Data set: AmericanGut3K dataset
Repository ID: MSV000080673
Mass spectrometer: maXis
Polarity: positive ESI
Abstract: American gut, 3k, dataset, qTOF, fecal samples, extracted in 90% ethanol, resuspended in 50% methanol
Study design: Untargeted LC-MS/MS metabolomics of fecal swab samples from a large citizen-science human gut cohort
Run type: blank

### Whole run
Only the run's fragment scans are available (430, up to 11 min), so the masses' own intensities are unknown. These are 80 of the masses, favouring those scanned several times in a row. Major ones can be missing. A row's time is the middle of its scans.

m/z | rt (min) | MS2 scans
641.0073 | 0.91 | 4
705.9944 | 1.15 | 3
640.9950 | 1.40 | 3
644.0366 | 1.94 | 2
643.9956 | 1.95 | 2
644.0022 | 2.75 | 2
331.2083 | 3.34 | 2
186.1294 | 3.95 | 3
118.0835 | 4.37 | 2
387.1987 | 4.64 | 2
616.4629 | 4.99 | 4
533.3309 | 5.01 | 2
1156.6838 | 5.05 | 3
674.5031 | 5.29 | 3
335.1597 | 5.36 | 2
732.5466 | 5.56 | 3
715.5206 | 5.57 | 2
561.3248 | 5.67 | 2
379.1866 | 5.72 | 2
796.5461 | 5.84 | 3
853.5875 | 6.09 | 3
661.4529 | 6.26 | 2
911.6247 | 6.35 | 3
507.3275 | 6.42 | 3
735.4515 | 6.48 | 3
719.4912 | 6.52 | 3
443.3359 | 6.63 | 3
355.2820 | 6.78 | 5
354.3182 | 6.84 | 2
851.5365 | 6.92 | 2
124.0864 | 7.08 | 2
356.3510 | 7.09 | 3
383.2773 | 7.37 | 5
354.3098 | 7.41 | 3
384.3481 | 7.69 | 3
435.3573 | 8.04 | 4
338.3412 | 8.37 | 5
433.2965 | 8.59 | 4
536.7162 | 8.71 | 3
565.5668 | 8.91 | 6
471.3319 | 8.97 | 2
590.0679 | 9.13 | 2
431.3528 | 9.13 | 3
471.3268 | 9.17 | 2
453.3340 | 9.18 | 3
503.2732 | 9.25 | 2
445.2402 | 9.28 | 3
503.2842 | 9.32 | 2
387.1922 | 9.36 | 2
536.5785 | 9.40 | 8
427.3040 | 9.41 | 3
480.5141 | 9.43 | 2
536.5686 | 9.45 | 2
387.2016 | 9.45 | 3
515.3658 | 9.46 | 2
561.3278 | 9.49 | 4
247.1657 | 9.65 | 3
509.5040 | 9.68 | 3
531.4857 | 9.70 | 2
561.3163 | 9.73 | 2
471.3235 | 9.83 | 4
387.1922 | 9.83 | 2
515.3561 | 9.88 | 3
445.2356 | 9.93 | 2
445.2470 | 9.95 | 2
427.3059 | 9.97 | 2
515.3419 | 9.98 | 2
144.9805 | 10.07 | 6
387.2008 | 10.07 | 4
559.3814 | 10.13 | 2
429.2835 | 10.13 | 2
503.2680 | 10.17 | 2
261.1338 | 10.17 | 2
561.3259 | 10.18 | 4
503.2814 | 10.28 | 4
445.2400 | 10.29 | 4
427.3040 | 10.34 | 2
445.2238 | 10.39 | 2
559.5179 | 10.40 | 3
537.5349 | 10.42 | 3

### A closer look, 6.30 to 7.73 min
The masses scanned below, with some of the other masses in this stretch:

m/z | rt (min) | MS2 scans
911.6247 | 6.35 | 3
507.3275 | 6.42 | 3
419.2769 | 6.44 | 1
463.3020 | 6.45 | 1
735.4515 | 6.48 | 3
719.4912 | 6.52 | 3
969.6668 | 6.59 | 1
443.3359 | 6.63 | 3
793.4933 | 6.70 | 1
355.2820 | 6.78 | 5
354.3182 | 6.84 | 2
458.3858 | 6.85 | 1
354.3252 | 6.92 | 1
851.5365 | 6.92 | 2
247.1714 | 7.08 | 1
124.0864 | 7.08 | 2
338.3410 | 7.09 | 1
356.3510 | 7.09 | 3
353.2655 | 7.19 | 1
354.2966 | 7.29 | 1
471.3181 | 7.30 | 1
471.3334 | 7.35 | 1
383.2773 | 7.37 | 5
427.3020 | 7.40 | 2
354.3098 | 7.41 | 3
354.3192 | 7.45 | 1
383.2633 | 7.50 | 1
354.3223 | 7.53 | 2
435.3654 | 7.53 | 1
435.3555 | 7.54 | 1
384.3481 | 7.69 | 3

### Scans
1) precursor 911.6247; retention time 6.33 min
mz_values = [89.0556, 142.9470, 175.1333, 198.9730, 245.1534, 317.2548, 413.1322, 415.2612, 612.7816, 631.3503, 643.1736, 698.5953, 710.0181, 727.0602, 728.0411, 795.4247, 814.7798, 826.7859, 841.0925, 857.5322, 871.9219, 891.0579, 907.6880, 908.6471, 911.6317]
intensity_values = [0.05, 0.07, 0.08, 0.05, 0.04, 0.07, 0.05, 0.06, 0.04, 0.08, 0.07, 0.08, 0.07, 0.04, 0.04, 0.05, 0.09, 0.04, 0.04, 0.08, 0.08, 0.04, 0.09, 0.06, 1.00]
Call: Ion formula C45H92NaO16+; adduct and structure open. Another ion of the same compound would help confirm this.

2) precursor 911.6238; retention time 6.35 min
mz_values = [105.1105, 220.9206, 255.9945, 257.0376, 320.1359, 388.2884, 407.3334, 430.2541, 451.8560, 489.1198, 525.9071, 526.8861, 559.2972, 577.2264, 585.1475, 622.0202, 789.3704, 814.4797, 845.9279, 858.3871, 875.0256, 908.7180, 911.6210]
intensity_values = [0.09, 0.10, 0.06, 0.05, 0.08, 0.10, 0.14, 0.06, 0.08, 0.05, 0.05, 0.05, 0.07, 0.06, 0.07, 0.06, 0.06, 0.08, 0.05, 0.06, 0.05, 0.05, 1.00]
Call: Ion formula probably C45H92NaO16+. Another ion of the same compound would help confirm this.

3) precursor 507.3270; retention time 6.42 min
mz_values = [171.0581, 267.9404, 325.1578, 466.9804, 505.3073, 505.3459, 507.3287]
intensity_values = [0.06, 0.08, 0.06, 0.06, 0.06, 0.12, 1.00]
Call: Ion formula probably C27H48NaO7+. This scan alone may not settle the call.

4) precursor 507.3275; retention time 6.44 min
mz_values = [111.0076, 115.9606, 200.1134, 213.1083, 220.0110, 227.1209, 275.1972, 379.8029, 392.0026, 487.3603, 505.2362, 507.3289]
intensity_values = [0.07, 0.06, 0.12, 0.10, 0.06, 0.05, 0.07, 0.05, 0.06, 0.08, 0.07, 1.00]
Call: Ion formula C27H48NaO7+; adduct and structure open. This scan alone may not settle the call.

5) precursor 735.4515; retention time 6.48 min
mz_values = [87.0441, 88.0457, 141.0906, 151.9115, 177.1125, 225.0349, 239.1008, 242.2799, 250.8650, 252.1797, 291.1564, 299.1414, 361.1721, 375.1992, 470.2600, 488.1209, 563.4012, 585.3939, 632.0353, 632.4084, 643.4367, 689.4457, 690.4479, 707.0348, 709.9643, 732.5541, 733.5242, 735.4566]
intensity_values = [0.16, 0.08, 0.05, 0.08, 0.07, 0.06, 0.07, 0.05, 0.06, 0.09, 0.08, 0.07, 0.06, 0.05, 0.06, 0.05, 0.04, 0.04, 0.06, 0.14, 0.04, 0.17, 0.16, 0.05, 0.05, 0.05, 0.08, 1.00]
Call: Precursor loses CH2O2 to 689.4457. Small ions: 87.0441 C4H7O2+.

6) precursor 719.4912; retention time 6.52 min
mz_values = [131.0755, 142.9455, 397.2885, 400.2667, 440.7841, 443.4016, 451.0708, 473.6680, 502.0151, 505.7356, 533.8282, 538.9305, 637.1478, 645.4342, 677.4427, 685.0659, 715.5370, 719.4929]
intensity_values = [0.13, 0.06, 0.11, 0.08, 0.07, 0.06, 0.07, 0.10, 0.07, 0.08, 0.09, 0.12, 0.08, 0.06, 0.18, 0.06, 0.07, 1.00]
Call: Precursor loses C3H6 to 677.4427. Ion formula probably C36H72NaO12+. Another ion of the same compound would help confirm this.

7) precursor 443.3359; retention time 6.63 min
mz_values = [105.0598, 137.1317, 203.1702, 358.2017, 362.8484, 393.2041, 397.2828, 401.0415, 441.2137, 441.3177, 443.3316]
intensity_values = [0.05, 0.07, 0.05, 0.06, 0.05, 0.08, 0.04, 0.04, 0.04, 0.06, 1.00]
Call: Ion formula probably C23H48NaO6+. Another ion of the same compound would help confirm this.

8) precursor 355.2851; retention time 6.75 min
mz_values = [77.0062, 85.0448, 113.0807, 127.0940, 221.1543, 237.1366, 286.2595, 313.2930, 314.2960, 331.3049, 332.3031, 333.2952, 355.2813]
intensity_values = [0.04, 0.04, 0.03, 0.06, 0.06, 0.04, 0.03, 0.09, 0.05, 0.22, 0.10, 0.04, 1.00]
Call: Ion formula C21H39O4+; adduct and structure open. This scan alone may not settle the call.

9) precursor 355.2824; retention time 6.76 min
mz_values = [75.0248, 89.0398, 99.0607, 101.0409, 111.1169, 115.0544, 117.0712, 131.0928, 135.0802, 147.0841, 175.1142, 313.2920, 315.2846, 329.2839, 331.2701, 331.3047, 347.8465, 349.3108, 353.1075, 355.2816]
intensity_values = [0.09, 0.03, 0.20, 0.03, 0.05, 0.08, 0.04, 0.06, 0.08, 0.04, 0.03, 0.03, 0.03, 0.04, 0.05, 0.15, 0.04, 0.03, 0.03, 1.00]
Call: Ion formula probably C21H39O4+. This scan alone may not settle the call.

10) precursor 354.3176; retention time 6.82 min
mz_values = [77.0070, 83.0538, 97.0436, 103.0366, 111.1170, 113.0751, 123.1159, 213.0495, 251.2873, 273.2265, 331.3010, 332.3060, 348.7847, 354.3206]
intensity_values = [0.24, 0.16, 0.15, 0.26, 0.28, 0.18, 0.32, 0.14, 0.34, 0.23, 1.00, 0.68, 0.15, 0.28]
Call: Small ions: 123.1159 C9H15+, 111.1170 C8H15+.

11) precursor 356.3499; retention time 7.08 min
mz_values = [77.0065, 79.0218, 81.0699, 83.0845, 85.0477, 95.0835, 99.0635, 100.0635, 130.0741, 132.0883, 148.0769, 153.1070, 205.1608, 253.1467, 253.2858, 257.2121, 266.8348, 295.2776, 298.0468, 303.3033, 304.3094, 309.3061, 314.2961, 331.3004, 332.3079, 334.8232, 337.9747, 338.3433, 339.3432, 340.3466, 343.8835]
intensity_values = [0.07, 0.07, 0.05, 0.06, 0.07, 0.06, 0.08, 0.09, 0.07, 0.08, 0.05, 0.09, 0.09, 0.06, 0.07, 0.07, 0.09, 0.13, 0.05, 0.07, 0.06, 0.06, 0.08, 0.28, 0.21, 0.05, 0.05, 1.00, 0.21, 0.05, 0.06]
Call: Ion formula C22H46NO2+; adduct and structure open. This scan alone may not settle the call.

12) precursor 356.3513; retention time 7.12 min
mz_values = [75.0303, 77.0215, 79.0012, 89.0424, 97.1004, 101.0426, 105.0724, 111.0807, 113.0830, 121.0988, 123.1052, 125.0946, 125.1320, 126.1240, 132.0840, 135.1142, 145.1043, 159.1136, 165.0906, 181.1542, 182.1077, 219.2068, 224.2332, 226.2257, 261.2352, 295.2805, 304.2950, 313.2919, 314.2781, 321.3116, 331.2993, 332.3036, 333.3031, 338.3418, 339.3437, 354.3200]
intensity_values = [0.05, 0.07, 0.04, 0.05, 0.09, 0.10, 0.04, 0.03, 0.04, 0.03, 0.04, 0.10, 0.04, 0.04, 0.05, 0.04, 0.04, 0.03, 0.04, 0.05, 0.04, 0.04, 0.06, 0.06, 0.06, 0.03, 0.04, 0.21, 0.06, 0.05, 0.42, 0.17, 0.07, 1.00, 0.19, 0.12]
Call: Fragment formulas: 338.3418 C22H44NO+, 97.1004 C7H13+. C22H46NO2+; most likely C22H45NO2 as [M+H]+. No structure assigned.

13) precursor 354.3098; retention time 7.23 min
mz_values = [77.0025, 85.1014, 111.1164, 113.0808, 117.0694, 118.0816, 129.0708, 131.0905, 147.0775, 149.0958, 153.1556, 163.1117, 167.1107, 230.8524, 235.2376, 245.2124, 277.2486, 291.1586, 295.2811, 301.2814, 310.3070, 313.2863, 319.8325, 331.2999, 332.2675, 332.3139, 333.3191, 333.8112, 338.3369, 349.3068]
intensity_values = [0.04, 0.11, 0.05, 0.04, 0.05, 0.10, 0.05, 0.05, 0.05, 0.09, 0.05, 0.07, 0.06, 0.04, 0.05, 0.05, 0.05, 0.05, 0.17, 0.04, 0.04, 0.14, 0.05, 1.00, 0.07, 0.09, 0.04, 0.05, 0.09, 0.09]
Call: Small ions: 111.1164 C8H15+, 85.1014 C6H13+.

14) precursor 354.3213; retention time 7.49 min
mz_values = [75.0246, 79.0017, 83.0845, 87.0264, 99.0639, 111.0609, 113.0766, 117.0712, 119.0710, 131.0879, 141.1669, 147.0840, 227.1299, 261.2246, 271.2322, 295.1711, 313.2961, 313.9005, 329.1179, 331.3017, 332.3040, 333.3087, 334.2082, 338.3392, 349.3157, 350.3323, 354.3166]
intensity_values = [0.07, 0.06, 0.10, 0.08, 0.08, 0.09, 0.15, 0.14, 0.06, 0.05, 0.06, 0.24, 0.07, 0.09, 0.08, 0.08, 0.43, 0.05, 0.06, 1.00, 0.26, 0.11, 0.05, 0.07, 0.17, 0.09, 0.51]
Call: Small ions: 119.0710 C5H11O3+, 83.0845 C6H11+.

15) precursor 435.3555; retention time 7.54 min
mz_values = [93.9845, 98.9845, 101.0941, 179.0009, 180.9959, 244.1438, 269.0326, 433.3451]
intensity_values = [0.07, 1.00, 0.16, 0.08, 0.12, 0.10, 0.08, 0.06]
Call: [M+Na]+ of C24H48N2O3; a weak lead is 2-amino-6-(octadecanoylamino)hexanoic acid, CCCCCCCCCCCCCCCCCC(=O)NCCCCC(N)C(=O)O or something close to it. (p = 0.64)

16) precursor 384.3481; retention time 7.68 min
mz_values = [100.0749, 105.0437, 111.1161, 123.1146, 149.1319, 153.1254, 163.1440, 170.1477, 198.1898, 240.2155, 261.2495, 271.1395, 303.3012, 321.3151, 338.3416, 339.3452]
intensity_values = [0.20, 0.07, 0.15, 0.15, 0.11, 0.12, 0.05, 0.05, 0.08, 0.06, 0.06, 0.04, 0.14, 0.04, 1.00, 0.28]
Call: Precursor loses CH2O2 to 338.3416. Fragment formulas: 338.3416 C22H44NO+, 149.1319 C11H17+, 111.1161 C8H15+, 100.0749 C5H10NO+. Ion formula probably C23H46NO3+. (p = 0.51)

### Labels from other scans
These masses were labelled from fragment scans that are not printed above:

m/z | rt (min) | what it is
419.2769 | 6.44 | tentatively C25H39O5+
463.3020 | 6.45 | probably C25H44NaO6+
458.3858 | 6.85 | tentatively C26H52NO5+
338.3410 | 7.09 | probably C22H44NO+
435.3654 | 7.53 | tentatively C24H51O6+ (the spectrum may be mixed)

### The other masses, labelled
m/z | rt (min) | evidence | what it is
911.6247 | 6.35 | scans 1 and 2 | probably C45H92NaO16+
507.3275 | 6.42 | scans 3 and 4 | tentatively C27H48NaO7+
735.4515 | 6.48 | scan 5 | not assigned
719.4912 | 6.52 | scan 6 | tentatively C36H72NaO12+
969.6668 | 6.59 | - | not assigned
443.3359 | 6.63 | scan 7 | tentatively C23H48NaO6+
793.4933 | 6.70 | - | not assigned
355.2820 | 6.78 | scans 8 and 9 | probably C21H39O4+
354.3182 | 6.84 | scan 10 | not assigned
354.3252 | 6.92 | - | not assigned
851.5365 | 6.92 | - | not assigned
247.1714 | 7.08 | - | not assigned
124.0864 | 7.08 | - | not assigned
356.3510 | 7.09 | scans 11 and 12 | probably C22H45NO2 [M+H]+
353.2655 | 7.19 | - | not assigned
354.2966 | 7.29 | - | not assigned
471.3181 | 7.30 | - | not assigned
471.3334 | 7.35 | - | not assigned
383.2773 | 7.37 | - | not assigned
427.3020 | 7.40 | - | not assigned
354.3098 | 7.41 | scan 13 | not assigned
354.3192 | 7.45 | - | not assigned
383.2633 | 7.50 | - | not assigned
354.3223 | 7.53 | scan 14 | not assigned
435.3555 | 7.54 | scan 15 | tentatively 2-amino-6-(octadecanoylamino)hexanoic acid or an isomer, C24H48N2O3 [M+Na]+
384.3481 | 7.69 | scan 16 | tentatively C23H46NO3+